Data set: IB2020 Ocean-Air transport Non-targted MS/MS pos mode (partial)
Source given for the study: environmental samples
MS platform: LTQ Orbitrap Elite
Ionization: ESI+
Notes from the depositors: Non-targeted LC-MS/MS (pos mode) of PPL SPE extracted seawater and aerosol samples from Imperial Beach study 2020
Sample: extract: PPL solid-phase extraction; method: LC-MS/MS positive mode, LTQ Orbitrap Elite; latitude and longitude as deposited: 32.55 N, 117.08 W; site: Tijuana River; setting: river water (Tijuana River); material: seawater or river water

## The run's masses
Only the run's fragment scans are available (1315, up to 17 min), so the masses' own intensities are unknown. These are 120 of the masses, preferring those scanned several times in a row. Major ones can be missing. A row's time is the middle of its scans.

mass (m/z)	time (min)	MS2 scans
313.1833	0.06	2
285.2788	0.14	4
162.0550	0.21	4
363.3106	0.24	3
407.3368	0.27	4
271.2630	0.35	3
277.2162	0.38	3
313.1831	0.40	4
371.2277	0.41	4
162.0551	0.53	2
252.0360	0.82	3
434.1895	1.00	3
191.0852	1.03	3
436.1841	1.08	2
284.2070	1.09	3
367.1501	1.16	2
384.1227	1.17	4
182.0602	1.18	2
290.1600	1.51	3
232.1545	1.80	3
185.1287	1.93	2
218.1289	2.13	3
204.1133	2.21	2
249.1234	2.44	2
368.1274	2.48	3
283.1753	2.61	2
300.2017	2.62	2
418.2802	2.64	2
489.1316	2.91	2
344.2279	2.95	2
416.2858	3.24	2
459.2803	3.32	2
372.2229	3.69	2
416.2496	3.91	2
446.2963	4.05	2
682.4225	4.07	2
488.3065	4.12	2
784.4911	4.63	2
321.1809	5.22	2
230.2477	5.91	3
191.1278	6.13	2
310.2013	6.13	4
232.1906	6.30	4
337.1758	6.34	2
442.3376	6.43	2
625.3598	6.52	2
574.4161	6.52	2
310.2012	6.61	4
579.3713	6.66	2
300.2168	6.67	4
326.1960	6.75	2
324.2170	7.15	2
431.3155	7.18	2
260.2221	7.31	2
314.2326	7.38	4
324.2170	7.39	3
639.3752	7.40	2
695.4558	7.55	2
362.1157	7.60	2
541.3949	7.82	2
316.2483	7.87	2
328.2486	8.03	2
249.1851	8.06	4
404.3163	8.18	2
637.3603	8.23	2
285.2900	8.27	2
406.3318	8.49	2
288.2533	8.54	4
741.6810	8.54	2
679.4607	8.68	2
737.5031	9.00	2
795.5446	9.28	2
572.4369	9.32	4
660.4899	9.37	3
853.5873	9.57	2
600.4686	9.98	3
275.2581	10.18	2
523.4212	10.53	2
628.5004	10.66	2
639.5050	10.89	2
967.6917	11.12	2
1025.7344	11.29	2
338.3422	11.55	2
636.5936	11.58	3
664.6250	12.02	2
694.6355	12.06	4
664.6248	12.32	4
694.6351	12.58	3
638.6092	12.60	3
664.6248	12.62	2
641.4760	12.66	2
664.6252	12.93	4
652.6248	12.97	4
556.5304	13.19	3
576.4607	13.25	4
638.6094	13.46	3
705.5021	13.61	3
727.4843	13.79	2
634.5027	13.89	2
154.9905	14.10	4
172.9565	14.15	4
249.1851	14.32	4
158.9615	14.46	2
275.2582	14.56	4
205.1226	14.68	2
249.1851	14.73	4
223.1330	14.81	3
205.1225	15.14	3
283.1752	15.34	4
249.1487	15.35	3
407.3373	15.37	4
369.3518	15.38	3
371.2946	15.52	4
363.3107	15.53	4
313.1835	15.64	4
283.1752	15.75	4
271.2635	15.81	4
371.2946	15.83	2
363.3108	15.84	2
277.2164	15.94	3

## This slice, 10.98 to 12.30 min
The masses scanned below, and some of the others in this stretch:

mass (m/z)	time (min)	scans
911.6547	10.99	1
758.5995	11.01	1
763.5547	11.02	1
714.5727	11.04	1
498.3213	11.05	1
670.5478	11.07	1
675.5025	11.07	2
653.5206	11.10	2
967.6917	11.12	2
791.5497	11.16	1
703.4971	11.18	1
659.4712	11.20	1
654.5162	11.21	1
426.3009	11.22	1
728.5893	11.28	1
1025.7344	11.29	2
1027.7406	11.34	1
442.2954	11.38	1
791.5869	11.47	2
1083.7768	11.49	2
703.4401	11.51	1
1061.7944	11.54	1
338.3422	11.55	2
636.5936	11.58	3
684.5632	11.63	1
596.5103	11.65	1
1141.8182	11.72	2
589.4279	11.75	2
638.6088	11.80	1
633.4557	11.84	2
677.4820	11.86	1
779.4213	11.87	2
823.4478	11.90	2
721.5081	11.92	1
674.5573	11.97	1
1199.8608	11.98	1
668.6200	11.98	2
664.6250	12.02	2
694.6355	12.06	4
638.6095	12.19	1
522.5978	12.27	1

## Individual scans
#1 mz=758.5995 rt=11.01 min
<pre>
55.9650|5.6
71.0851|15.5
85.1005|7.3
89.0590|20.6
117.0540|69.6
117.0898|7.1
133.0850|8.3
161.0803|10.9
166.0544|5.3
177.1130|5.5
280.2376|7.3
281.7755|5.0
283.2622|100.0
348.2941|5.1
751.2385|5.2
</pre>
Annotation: Ion formula probably C39H84NO12+.
Fragment ions: 71.0851 = C5H11+ | 85.1005 = C6H13+ | 89.0590 = C4H9O2+ | 117.0540 = C5H9O3+ | 117.0898 = C6H13O2+ | 133.0850 = C6H13O3+ | 161.0803 = C7H13O4+ | 283.2622 = C18H35O2+

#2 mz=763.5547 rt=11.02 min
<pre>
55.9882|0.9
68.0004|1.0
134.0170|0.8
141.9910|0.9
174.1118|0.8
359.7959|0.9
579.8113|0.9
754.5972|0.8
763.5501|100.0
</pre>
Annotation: Ion formula probably C39H80NaO12+. This ion alone may not settle the call.

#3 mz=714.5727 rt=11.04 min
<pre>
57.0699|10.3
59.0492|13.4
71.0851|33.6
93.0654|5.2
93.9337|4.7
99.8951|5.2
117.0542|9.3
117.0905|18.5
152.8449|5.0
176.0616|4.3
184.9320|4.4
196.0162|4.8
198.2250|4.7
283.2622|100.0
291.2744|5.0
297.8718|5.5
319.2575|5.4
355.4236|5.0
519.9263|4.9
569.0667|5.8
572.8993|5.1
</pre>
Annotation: Ion formula probably C37H80NO11+. Likely class: Organooxygen compounds. This scan alone may not settle the call.
Fragment ions: 57.0699 = C4H9+ | 59.0492 = C3H7O+ | 71.0851 = C5H11+ | 117.0542 = C5H9O3+ | 117.0905 = C6H13O2+ | 283.2622 = C18H35O2+

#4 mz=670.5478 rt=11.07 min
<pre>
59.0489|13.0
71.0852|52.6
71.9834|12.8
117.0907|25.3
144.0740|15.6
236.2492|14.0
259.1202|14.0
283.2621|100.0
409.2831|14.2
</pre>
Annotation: C35H76NO10+; most likely C35H72O10 as [M+NH4]+. No structure assigned. Likely class: Organooxygen compounds. This scan alone may not settle the call.
Fragment ions: 59.0489 = C3H7O+ | 71.0852 = C5H11+ | 117.0907 = C6H13O2+ | 283.2621 = C18H35O2+
Candidates for C35H72O10 [M+NH4]+, with the chance of each: CCCCCCCCCCCCOCC(C)OCC(C)OCC(C)OCC(C)OCC(C)OCCOCCOCCOCCO, p=39% | other, p=61%

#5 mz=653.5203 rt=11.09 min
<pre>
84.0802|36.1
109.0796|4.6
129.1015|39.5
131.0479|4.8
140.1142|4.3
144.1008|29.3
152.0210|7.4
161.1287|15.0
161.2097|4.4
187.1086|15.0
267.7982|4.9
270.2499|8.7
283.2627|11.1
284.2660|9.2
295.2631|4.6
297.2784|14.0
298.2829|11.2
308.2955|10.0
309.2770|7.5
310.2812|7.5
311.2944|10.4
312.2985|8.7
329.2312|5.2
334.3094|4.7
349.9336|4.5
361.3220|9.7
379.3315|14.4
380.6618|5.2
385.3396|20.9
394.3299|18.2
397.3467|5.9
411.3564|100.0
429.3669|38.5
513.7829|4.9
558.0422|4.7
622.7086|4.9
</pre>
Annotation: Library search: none. No confident formula. Low-mass fragments fit 144.1008 C7H14NO2+, 129.1015 C6H13N2O+, 84.0802 C5H10N+. Possible markers: 84.0802 (lysine or pipecolate immonium).

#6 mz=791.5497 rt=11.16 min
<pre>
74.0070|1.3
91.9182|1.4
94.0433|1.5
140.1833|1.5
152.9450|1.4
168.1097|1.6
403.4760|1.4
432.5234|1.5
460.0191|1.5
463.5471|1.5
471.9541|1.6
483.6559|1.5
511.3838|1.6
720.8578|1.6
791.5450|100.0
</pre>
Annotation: Composition C40H80NaO13+; not identified further. This ion alone may not settle the call.

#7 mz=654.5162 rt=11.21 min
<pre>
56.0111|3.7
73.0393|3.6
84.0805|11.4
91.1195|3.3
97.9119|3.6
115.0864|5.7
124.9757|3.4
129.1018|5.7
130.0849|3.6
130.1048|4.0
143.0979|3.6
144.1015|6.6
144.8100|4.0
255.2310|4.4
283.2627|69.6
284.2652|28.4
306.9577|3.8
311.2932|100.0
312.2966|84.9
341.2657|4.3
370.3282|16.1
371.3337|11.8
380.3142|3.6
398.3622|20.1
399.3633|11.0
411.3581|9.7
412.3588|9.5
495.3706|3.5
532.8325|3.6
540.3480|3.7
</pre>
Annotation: [M+NH4]+ of C34H68O10; a weak lead is CCCCCCCCCCCCCCCCCC(=O)OCCOCCOCCOCCOCCOCCOCCOCCO or something close to it. This scan alone may not settle the call.
Fragment ions: 255.2310 = C16H31O2+ | 283.2627 = C18H35O2+ | 311.2932 = C20H39O2+

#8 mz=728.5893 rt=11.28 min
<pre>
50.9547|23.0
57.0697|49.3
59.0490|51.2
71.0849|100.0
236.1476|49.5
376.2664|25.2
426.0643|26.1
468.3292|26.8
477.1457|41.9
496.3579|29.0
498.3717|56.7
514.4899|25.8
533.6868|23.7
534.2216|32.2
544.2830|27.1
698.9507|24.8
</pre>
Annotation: Composition C38H82NO11+; not identified further. This scan alone may not settle the call.

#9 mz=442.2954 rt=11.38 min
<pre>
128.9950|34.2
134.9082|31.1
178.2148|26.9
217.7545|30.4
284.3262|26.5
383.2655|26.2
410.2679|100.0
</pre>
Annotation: Ion formula probably C27H40NO4+.

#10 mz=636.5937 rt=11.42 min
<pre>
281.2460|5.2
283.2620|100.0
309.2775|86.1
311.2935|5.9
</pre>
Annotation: C40H78NO4+; most likely C40H78NO4 as [M]+. No structure assigned. Likely class: Fatty Acyls.
Fragment ions: 281.2460 = C18H33O2+ | 283.2620 = C18H35O2+ | 309.2775 = C20H37O2+ | 311.2935 = C20H39O2+
Candidates for C40H78NO4 [M]+, with the chance of each: CCCCCCCCC=CCCCCCCCC(=O)OCC[N+](C)(C)CCOC(=O)CCCCCCCCCCCCCCC (in silico), p=21% | other, p=79%

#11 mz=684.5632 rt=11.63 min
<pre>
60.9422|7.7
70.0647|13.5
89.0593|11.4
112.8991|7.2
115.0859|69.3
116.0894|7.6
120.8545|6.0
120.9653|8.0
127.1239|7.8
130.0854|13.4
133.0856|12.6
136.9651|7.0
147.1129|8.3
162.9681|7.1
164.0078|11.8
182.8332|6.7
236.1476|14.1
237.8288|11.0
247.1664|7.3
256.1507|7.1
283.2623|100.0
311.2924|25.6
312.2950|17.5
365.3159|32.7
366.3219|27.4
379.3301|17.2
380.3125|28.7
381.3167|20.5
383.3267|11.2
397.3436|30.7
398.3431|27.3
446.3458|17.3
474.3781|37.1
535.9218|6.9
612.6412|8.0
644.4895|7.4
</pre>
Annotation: Composition C36H78NO10+; not identified further. This scan alone may not settle the call.

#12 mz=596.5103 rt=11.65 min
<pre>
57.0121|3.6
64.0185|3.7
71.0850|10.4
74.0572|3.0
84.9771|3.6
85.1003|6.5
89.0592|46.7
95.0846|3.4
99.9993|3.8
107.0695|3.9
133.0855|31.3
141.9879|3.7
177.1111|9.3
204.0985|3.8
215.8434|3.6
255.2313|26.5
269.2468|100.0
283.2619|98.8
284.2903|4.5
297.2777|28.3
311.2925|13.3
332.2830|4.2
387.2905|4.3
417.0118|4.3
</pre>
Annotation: Ion formula probably C32H70NO8+.
Fragment ions: 71.0850 = C5H11+ | 85.1003 = C6H13+ | 255.2313 = C16H31O2+ | 269.2468 = C17H33O2+ | 283.2619 = C18H35O2+ | 297.2777 = C19H37O2+ | 311.2925 = C20H39O2+
Candidates for C32H66O8 [M+NH4]+, with the chance of each: CCCCCCCCCCCCCCCCCCOCCOCCOCCOCCOCCOCCOCCO, p=48% | other, p=52%

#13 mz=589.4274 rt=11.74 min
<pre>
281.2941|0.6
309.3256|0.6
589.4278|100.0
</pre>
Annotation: Ion formula probably C30H62NaO9+. This ion alone may not settle the call.

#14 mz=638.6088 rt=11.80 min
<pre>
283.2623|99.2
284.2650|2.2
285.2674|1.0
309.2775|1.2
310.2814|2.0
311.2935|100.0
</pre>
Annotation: Ion formula probably C40H80NO4+.
Fragment ions: 283.2623 = C18H35O2+ | 311.2935 = C20H39O2+

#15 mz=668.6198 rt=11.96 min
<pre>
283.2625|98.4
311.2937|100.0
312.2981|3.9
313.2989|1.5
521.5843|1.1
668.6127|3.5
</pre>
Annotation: Ion formula probably C41H82NO5+.
Fragment ions: 283.2625 = C18H35O2+ | 311.2937 = C20H39O2+ | 668.6127 = C41H82NO5+ (precursor)

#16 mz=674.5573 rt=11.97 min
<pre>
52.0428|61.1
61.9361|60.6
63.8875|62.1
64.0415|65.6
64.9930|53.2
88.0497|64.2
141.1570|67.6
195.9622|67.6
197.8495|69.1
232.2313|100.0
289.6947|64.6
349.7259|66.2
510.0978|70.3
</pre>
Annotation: Composition C38H76NO8+; not identified further. This scan alone may not settle the call.

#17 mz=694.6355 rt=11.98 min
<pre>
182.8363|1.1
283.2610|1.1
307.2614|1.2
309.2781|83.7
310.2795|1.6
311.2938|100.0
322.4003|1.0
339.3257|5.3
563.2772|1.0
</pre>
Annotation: Ion formula probably C43H84NO5+.
Fragment ions: 309.2781 = C20H37O2+ | 311.2938 = C20H39O2+

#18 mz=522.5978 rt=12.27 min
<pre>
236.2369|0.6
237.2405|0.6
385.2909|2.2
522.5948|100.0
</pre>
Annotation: Composition C36H76N+; not identified further.

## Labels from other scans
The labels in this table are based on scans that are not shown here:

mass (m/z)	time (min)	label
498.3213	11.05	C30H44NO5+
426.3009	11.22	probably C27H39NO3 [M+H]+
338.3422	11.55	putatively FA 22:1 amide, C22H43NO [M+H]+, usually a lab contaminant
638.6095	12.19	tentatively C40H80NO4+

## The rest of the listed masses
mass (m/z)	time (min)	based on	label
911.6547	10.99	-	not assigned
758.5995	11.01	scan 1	tentatively C39H84NO12+
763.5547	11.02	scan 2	tentatively C39H80NaO12+
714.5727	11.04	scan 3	tentatively C37H80NO11+
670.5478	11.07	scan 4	probably C35H72O10 [M+NH4]+
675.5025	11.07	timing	probably [M+Na]+ of the molecule that gives 670.5478 (C35H72O10)
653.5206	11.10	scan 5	not assigned
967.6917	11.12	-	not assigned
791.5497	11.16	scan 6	probably C40H80NaO13+
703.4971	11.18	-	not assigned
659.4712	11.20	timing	probably [M+Na]+ of the molecule that gives 654.5162 (C34H68O10), usually a lab contaminant
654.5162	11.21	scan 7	tentatively CCCCCCCCCCCCCCCCCC(=O)OCCOCCOCCOCCOCCOCCOCCOCCO or an isomer, C34H68O10 [M+NH4]+, usually a lab contaminant
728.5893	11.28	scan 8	probably C38H82NO11+
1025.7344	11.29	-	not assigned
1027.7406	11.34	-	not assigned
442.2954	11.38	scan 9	tentatively C27H40NO4+
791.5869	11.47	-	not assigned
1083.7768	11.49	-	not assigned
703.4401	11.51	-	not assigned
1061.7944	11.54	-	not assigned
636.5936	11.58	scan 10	probably C40H78NO4 [M]+
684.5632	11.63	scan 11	probably C36H78NO10+
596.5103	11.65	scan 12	tentatively C32H70NO8+
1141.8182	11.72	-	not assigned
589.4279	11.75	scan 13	tentatively C30H62NaO9+
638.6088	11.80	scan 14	tentatively C40H80NO4+
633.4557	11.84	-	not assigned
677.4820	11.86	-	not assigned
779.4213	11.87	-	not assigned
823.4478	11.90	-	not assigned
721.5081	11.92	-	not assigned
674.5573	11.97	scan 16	probably C38H76NO8+
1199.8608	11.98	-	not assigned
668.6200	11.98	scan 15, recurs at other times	tentatively C41H82NO5+ (perhaps background, or a peak's tail)
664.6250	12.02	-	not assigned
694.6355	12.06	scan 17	tentatively C43H84NO5+
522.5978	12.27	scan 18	probably C36H76N+

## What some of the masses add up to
- At 11.07 min, 2 masses probably come from one molecule, C35H72O10: 670.5478 [M+NH4]+ and 675.5025 [M+Na]+.
- At 11.21 min, 2 masses probably come from one molecule, tentatively CCCCCCCCCCCCCCCCCC(=O)OCCOCCOCCOCCOCCOCCOCCOCCO or an isomer (C34H68O10), usually a lab contaminant: 654.5162 [M+NH4]+ and 659.4712 [M+Na]+.